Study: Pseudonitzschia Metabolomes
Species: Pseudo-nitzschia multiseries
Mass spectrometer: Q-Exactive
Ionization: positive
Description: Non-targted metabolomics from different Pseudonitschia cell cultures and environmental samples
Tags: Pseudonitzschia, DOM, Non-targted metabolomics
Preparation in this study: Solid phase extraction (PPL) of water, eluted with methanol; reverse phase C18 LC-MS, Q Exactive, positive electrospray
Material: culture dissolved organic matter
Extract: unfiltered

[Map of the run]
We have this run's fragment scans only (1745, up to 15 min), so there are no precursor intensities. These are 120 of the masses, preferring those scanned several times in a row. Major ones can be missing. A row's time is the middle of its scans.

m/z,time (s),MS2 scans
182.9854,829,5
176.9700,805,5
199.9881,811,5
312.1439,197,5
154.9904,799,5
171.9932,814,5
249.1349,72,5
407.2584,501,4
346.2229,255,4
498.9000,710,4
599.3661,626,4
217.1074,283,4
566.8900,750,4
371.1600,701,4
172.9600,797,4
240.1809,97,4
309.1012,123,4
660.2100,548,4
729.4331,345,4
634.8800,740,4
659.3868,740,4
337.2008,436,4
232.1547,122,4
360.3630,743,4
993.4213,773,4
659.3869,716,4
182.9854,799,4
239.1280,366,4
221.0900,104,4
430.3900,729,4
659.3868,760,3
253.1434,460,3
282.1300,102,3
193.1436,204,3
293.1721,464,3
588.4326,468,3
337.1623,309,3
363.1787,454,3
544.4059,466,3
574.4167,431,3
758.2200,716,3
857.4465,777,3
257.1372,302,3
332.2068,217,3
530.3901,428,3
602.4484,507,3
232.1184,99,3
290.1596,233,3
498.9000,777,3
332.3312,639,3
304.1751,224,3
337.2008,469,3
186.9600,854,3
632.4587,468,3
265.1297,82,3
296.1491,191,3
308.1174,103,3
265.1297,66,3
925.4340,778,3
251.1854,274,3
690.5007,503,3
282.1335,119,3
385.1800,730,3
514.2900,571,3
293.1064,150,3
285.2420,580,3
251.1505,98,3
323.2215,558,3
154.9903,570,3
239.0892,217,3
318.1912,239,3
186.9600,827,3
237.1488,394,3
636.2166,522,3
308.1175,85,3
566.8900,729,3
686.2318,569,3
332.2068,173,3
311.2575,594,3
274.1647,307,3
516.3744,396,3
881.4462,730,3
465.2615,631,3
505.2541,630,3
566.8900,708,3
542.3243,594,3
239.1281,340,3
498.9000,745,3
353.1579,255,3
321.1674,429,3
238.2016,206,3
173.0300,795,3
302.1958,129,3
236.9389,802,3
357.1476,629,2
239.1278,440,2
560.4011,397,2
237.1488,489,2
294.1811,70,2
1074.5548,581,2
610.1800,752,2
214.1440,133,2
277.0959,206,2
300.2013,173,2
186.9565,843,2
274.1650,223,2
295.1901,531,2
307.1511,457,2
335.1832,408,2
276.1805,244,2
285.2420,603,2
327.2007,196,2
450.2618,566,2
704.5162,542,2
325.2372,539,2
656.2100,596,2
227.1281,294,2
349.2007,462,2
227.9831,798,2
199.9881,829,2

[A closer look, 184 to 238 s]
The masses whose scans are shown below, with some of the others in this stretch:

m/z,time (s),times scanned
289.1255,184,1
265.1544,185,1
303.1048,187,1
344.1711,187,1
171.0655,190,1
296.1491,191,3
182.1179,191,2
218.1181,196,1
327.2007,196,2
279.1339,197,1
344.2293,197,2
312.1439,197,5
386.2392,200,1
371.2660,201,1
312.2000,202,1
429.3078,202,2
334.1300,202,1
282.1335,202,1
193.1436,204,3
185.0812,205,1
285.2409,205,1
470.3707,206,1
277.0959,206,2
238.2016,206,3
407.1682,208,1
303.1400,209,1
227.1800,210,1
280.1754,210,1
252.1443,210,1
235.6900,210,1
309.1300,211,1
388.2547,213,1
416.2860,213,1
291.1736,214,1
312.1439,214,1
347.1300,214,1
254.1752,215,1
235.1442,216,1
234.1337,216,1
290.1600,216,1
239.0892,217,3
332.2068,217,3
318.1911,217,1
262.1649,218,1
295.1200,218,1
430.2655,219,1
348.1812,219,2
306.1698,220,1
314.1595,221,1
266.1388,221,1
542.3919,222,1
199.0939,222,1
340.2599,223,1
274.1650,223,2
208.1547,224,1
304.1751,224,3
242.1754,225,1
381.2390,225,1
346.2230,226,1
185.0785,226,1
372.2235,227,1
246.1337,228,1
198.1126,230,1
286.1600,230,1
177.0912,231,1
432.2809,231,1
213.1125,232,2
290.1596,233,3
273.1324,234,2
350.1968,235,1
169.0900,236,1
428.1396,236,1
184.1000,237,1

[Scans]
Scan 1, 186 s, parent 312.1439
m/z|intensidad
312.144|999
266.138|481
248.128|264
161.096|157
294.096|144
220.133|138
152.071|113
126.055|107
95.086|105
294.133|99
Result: C15H21NO6, [M+H]+: 3-Pyrrolidineacetic acid, 2-carboxy-4-[(1Z,3E,5R)-5-carboxy-1-methyl-1,3-hexadien-1-yl]-, (2S,3S,4S)- or an isomer (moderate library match). CC(=CC=CC(C)C(=O)O)C1CNC(C(=O)O)C1CC(=O)O. Compound class: Organic acids and derivatives > Carboxylic acids and derivatives.
Assigned peaks:
95.086 = C7H11+
126.055 = C6H8NO2+
152.071 = C8H10NO2+
161.096 = C11H13O+
220.133 = C13H18NO2+ (C2H4O4 lost)
248.128 = C14H18NO3+ (CH2O2 + H2O lost)
266.138 = C14H20NO4+ (CH2O2 lost)
294.133 = C15H20NO5+ (H2O lost)
312.144 = C15H22NO6+ (precursor)

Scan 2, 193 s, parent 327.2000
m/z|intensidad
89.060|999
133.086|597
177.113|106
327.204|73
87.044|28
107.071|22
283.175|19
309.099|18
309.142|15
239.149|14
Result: Tentatively heptaethylene glycol, OCCOCCOCCOCCOCCOCCOCCO or a related isomer (C14H30O8, [M+H]+). (p = 0.69).
Assigned peaks:
89.060 = C4H9O2+
133.086 = C6H13O3+
177.113 = C8H17O4+
327.204 = C14H31O8+ (precursor)
Candidates for C14H30O8 [M+H]+, with the chance of each:
heptaethylene glycol, OCCOCCOCCOCCOCCOCCOCCO 14%
not listed 86%

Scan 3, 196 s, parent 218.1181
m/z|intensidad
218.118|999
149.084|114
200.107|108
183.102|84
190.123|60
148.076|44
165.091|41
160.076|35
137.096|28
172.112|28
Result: The ion is C13H16NO2+. (p = 0.99).
Assigned peaks:
137.096 = C9H13O+ (C4H3NO lost)
148.076 = C9H10NO+ (C4H6O lost)
149.084 = C9H11NO+•
160.076 = C10H10NO+ (C3H6O lost)
165.091 = C10H13O2+ (C3H3N lost)
172.112 = C12H14N+ (CH2O2 lost)
190.123 = C12H16NO+ (CO lost)
200.107 = C13H14NO+ (H2O lost)
218.118 = C13H16NO2+ (precursor)

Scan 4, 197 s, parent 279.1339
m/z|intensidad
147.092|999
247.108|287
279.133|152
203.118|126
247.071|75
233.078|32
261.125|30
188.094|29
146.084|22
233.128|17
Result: [M+H]+ of C14H18N2O4; best candidate, uncertain: alpha-ribazole, Cc1cc2ncn(C3OC(CO)C(O)C3O)c2cc1C. (p = 0.69). Class: Nucleoside and nucleotide analogues.
Assigned peaks:
147.092 = C9H11N2+
203.118 = C12H15N2O+ (C2H4O3 lost)
247.108 = C13H15N2O3+ (CH4O lost)
279.133 = C14H19N2O4+ (precursor)
Candidates for C14H18N2O4 [M+H]+, with the chance of each:
alpha-ribazole, Cc1cc2ncn(C3OC(CO)C(O)C3O)c2cc1C 69%
not listed 31%

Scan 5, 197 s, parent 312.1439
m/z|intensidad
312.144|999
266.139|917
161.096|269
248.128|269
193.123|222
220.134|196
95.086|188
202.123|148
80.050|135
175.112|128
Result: 3-Pyrrolidineacetic acid, 2-carboxy-4-[(1Z,3E,5R)-5-carboxy-1-methyl-1,3-hexadien-1-yl]-, (2S,3S,4S)-, C15H21NO6, [M+H]+, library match (level 2). SMILES CC(=CC=CC(C)C(=O)O)C1CNC(C(=O)O)C1CC(=O)O. Compound class: Organic acids and derivatives > Carboxylic acids and derivatives.
Assigned peaks:
80.050 = C5H6N+
95.086 = C7H11+
161.096 = C11H13O+
175.112 = C12H15O+
193.123 = C12H17O2+
202.123 = C13H16NO+
220.134 = C13H18NO2+ (C2H4O4 lost)
248.128 = C14H18NO3+ (CH2O2 + H2O lost)
266.139 = C14H20NO4+ (CH2O2 lost)
312.144 = C15H22NO6+ (precursor)

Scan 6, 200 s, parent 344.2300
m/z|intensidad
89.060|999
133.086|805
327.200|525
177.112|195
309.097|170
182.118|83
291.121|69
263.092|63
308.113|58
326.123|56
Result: [M+NH4]+ of C14H30O8: heptaethylene glycol, OCCOCCOCCOCCOCCOCCOCCO. (p = 0.92). Class: Organooxygen compounds.
Assigned peaks:
89.060 = C4H9O2+
133.086 = C6H13O3+
177.112 = C8H17O4+
182.118 = C10H16NO2+
Candidates for C14H30O8 [M+NH4]+, with the chance of each:
heptaethylene glycol, OCCOCCOCCOCCOCCOCCOCCO 92%
not listed 8%

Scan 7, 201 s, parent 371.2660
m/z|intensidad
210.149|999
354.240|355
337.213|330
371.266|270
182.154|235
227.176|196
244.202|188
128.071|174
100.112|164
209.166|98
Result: Likely N'-[6-[(6-amino-6-oxohexanoyl)amino]hexyl]hexanediamide, NC(=O)CCCCC(=O)NCCCCCCNC(=O)CCCCC(N)=O (C18H34N4O4, [M+H]+). (p = 0.76).
Assigned peaks:
100.112 = C6H14N+
128.071 = C6H10NO2+
182.154 = C11H20NO+
209.166 = C12H21N2O+
210.149 = C12H20NO2+
227.176 = C12H23N2O2+
244.202 = C12H26N3O2+
354.240 = C18H32N3O4+ (NH3 lost)
371.266 = C18H35N4O4+ (precursor)
Candidates for C18H34N4O4 [M+H]+, with the chance of each:
N'-[6-[(6-amino-6-oxohexanoyl)amino]hexyl]hexanediamide, NC(=O)CCCCC(=O)NCCCCCCNC(=O)CCCCC(N)=O 76%
not listed 24%

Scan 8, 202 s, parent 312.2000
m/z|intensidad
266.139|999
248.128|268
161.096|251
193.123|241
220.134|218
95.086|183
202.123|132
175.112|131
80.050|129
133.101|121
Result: Tentative composition C13H30NO7+. This scan alone may not settle the call.

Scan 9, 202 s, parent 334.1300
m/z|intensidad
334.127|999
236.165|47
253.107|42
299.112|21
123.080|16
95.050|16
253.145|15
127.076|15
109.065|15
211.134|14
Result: Low-mass fragments fit 127.076 C7H11O2+, 109.065 C7H9O+, 95.050 C6H7O+.

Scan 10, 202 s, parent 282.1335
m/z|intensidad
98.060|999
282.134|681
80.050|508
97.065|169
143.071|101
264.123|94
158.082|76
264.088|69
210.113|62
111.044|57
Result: The ion is C14H20NO5+. (p = 0.99).
Assigned peaks:
80.050 = C5H6N+
97.065 = C6H9O+
98.060 = C5H8NO+
111.044 = C6H7O2+
143.071 = C7H11O3+
158.082 = C7H12NO3+
210.113 = C11H16NO3+ (C3H4O2 lost)
264.123 = C14H18NO4+ (H2O lost)
282.134 = C14H20NO5+ (precursor)

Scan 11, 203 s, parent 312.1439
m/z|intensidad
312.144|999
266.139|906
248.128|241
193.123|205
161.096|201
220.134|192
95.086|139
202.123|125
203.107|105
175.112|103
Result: Putatively 3-Pyrrolidineacetic acid, 2-carboxy-4-[(1Z,3E,5R)-5-carboxy-1-methyl-1,3-hexadien-1-yl]-, (2S,3S,4S)- (C15H21NO6, [M+H]+): CC(=CC=CC(C)C(=O)O)C1CNC(C(=O)O)C1CC(=O)O.
Assigned peaks:
95.086 = C7H11+
161.096 = C11H13O+
175.112 = C12H15O+
193.123 = C12H17O2+
202.123 = C13H16NO+
203.107 = C13H15O2+
220.134 = C13H18NO2+ (C2H4O4 lost)
248.128 = C14H18NO3+ (CH2O2 + H2O lost)
266.139 = C14H20NO4+ (CH2O2 lost)
312.144 = C15H22NO6+ (precursor)

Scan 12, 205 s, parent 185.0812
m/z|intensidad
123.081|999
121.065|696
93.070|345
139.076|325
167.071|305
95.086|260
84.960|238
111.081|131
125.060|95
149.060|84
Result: C9H13O4+; most likely C9H12O4 as [M+H]+. No structure assigned. (p = 0.77).
Assigned peaks:
93.070 = C7H9+ (C2H4O4 lost)
95.086 = C7H11+ (C2H2O4 lost)
111.081 = C7H11O+ (C2H2O3 lost)
121.065 = C8H9O+ (CH2O2 + H2O lost)
123.081 = C8H11O+ (CH2O3 lost)
125.060 = C7H9O2+ (C2H4O2 lost)
139.076 = C8H11O2+ (CH2O2 lost)
149.060 = C9H9O2+ (2 H2O lost)
167.071 = C9H11O3+ (H2O lost)

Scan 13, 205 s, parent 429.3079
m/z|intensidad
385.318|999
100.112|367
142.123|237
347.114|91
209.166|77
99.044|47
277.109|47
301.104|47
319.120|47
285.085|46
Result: C21H41N4O5+; most likely C21H40N4O5 as [M+H]+. No structure assigned. (p = 0.91).
Assigned peaks:
99.044 = C5H7O2+
100.112 = C6H14N+
142.123 = C8H16NO+
209.166 = C12H21N2O+
385.318 = C20H41N4O3+ (CO2 lost)

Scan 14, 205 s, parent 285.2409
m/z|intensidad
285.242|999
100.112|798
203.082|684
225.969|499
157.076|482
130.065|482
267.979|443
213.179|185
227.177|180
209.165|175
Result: Unassigned.

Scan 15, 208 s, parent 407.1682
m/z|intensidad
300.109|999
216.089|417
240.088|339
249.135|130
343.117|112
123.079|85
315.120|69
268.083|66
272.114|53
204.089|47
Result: No confident match or formula.

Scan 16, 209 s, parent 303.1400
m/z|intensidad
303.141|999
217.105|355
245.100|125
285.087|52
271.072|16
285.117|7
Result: Ranked ion formulas (unconfirmed): C18H23O2S+, score 0.14.

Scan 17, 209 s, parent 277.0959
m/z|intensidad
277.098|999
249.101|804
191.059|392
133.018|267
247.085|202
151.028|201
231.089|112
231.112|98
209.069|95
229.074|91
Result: Reads as calcium adduct ion (CaC10H21O6+). (p = 0.94)

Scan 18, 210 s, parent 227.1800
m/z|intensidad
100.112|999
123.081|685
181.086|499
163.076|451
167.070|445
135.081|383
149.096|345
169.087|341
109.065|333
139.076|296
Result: No annotation.

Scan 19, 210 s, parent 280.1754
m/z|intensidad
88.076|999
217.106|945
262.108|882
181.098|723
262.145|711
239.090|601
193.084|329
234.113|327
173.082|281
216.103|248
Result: Tentative composition C12H26NO6+. This ion alone may not settle the call.

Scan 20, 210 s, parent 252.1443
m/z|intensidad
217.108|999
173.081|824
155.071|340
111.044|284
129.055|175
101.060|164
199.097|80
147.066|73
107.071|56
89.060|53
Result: The ion is C10H22NO6+. (p = 1.00).
Assigned peaks:
89.060 = C4H9O2+
101.060 = C5H9O2+
107.071 = C4H11O3+
111.044 = C6H7O2+
129.055 = C6H9O3+
147.066 = C6H11O4+
155.071 = C8H11O3+
173.081 = C8H13O4+
199.097 = C10H15O4+ (2 H2O + NH3 lost)
217.108 = C10H17O5+ (H2O + NH3 lost)

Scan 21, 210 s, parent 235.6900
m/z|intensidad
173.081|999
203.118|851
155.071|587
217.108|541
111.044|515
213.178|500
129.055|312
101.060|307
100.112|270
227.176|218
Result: Unassigned.

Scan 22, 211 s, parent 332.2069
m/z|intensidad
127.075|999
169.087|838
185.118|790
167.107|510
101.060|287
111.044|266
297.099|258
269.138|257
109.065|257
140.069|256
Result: C16H30NO6+; most likely C16H26O6 as [M+NH4]+. No structure assigned. (p = 0.78).
Assigned peaks:
101.060 = C5H9O2+
109.065 = C7H9O+
111.044 = C6H7O2+
127.075 = C7H11O2+
167.107 = C10H15O2+
169.087 = C9H13O3+
185.118 = C10H17O3+
269.138 = C14H21O5+

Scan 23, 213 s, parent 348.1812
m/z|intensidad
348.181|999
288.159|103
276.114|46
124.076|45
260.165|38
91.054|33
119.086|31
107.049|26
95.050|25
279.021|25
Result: Tentative composition C19H26NO5+. (p = 0.65).
Assigned peaks:
91.054 = C7H7+
95.050 = C6H7O+
107.049 = C7H7O+
119.086 = C9H11+
124.076 = C7H10NO+
260.165 = C16H22NO2+ (C3H4O3 lost)
276.114 = C19H16O2+•
288.159 = C17H22NO3+ (C2H4O2 lost)
348.181 = C19H26NO5+ (precursor)

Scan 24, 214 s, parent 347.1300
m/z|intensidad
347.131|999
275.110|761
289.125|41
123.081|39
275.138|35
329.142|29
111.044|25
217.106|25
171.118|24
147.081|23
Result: C13H24NaO9+; most likely C13H24O9 as [M+Na]+. No structure assigned. (p = 0.93).
Assigned peaks:
123.081 = C8H11O+
275.110 = C10H20NaO7+ (C3H4O2 lost)
289.125 = C11H22NaO7+ (C2H2O2 lost)
347.131 = C13H24NaO9+ (precursor)
Candidates for C13H24O9 [M+Na]+, with the chance of each:
CC(OCCOCCOCCOCCOCC(=O)O)C(=O)O (in silico) 6%
COC(=O)COCCOCCOCCOCCOCC(=O)O 4%
not listed 90%

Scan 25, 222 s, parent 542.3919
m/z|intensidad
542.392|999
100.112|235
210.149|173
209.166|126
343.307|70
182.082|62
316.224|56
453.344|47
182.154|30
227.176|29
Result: C27H52N5O6+; most likely C27H51N5O6 as [M+H]+. No structure assigned. (p = 0.97). Class: Carboxylic acids and derivatives.
Assigned peaks:
100.112 = C6H14N+
182.082 = C9H12NO3+
182.154 = C11H20NO+
209.166 = C12H21N2O+
210.149 = C12H20NO2+
227.176 = C12H23N2O2+
316.224 = C15H30N3O4+
343.307 = C18H39N4O2+
453.344 = C24H45N4O4+ (C3H7NO2 lost)
542.392 = C27H52N5O6+ (precursor)

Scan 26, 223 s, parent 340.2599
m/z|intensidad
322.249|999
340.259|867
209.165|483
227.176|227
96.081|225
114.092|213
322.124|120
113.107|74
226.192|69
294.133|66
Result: The ion is C18H34N3O3+. (p = 1.00).
Assigned peaks:
96.081 = C6H10N+
113.107 = C6H13N2+
114.092 = C6H12NO+
209.165 = C12H21N2O+
226.192 = C12H24N3O+
227.176 = C12H23N2O2+
322.249 = C18H32N3O2+ (H2O lost)
340.259 = C18H34N3O3+ (precursor)

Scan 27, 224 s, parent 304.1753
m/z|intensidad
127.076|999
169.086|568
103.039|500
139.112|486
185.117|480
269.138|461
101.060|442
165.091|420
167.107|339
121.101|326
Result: The ion is C14H26NO6+. (p = 1.00).
Assigned peaks:
101.060 = C5H9O2+
103.039 = C4H7O3+
121.101 = C9H13+
127.076 = C7H11O2+
139.112 = C9H15O+
165.091 = C10H13O2+
167.107 = C10H15O2+
169.086 = C9H13O3+
185.117 = C10H17O3+
269.138 = C14H21O5+ (H2O + NH3 lost)

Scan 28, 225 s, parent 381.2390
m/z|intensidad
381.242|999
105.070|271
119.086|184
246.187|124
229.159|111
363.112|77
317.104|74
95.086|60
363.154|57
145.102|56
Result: Low-mass fragments fit 145.102 C11H13+, 119.086 C9H11+, 105.070 C8H9+, 95.086 C7H11+. Ranked ion formulas (unconfirmed): C20H33N2O5+, score 0.22.

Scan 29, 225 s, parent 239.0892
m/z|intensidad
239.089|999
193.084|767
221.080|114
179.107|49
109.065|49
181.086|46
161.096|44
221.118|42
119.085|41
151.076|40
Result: C10H16NaO5+; most likely C10H16O5 as [M+Na]+. No structure assigned. (p = 0.91).
Assigned peaks:
109.065 = C7H9O+
119.085 = C9H11+
151.076 = C9H11O2+
181.086 = C10H13O3+
193.084 = C9H14NaO3+ (CH2O2 lost)
221.080 = C10H14NaO4+ (H2O lost)
239.089 = C10H16NaO5+ (precursor)

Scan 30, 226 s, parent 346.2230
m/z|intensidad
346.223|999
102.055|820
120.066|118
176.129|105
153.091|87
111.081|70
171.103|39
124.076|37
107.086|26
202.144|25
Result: C17H32NO6+; most likely C17H31NO6 as [M+H]+. No structure assigned. (p = 0.82).
Assigned peaks:
102.055 = C4H8NO2+
111.081 = C7H11O+
120.066 = C4H10NO3+
124.076 = C7H10NO+
153.091 = C9H13O2+
171.103 = C9H15O3+
176.129 = C8H18NO3+
346.223 = C17H32NO6+ (precursor)

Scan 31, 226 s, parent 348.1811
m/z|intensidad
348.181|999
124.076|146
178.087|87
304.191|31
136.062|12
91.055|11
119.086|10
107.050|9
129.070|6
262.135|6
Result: Tentative composition C19H26NO5+. (p = 0.65).
Assigned peaks:
91.055 = C7H7+
107.050 = C7H7O+
119.086 = C9H11+
124.076 = C7H10NO+
178.087 = C10H12NO2+
304.191 = C18H26NO3+ (CO2 lost)
348.181 = C19H26NO5+ (precursor)

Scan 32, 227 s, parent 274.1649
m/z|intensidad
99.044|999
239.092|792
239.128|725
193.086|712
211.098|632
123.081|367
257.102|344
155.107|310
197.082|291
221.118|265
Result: C13H24NO5+; most likely C13H20O5 as [M+NH4]+. No structure assigned. (p = 0.91).
Assigned peaks:
99.044 = C5H7O2+
123.081 = C8H11O+
155.107 = C9H15O2+
193.086 = C11H13O3+
197.082 = C10H13O4+
211.098 = C11H15O4+
221.118 = C13H17O3+ (2 H2O + NH3 lost)
239.128 = C13H19O4+ (H2O + NH3 lost)

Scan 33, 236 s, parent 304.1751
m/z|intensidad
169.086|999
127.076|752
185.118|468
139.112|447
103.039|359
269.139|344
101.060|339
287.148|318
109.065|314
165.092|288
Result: The ion is C14H26NO6+. (p = 1.00).
Assigned peaks:
101.060 = C5H9O2+
103.039 = C4H7O3+
109.065 = C7H9O+
127.076 = C7H11O2+
139.112 = C9H15O+
165.092 = C10H13O2+
169.086 = C9H13O3+
185.118 = C10H17O3+
269.139 = C14H21O5+ (H2O + NH3 lost)
287.148 = C14H23O6+ (NH3 lost)

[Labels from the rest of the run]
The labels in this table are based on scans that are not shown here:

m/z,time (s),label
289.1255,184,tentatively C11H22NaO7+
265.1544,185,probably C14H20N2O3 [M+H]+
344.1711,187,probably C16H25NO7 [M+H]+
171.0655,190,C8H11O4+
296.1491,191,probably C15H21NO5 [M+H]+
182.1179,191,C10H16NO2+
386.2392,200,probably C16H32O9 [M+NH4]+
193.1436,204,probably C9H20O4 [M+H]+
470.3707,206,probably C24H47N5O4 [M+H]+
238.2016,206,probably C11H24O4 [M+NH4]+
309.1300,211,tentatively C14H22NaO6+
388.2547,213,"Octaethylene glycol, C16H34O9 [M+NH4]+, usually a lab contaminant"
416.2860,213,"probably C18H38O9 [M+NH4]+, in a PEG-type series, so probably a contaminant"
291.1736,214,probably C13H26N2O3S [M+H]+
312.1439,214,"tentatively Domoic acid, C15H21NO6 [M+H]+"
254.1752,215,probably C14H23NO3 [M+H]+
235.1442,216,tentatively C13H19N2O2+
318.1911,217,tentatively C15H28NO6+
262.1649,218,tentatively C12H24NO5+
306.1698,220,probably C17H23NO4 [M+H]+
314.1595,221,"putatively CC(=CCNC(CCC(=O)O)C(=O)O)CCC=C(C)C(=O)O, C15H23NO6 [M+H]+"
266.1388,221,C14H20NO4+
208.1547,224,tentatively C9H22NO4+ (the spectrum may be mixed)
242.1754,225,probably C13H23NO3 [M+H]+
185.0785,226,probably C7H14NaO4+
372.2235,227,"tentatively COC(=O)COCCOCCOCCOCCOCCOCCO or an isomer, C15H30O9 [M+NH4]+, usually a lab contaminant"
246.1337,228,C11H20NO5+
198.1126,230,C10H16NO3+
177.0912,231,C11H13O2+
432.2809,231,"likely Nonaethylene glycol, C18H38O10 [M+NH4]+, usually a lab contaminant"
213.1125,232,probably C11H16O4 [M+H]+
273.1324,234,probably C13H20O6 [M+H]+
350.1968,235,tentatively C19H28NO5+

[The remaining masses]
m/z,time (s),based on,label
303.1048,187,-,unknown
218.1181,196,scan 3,C13H16NO2+
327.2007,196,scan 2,"tentatively heptaethylene glycol or an isomer, C14H30O8 [M+H]+, usually a lab contaminant"
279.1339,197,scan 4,"tentatively alpha-ribazole, C14H18N2O4 [M+H]+"
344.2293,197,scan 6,"heptaethylene glycol, C14H30O8 [M+NH4]+, usually a lab contaminant"
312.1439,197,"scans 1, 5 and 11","putatively 3-Pyrrolidineacetic acid, 2-carboxy-4-[(1Z,3E,5R)-5-carboxy-1-methyl-1,3-hexadien-1-yl]-, (2S,3S,4S)-, C15H21NO6 [M+H]+"
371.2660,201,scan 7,"likely N'-[6-[(6-amino-6-oxohexanoyl)amino]hexyl]hexanediamide, C18H34N4O4 [M+H]+, usually a lab contaminant"
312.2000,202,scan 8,tentatively C13H30NO7+
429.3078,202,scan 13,probably C21H40N4O5 [M+H]+
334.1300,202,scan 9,unknown
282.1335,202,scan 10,C14H20NO5+
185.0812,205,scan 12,probably C9H12O4 [M+H]+
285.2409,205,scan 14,unknown
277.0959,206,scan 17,probably a calcium adduct ion
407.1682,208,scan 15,unknown
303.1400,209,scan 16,unknown
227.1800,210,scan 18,unknown
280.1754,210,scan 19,tentatively C12H26NO6+
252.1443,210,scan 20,C10H22NO6+
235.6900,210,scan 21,unknown
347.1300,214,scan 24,probably C13H24O9 [M+Na]+
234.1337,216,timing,probably [M+NH4]+ of the molecule that gives 239.0892 (C10H16O5)
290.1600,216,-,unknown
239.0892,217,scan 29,probably C10H16O5 [M+Na]+
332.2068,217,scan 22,probably C16H26O6 [M+NH4]+
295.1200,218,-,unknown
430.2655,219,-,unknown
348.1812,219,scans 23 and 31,tentatively C19H26NO5+
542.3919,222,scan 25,probably C27H51N5O6 [M+H]+
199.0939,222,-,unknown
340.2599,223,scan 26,C18H34N3O3+
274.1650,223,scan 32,probably C13H20O5 [M+NH4]+
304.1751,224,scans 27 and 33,C14H26NO6+
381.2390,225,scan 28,unknown
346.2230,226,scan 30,probably C17H31NO6 [M+H]+
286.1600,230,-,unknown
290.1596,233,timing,probably [M+NH4]+ of the molecule that gives 273.1324 (C13H20O6)
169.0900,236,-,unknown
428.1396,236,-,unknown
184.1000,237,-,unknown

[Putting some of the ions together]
- At 217 s, 2 masses probably come from one molecule, C10H16O5: 239.0892 [M+Na]+ and 234.1337 [M+NH4]+.
- At 234 s, 2 masses probably come from one molecule, C13H20O6: 273.1324 [M+H]+ and 290.1596 [M+NH4]+.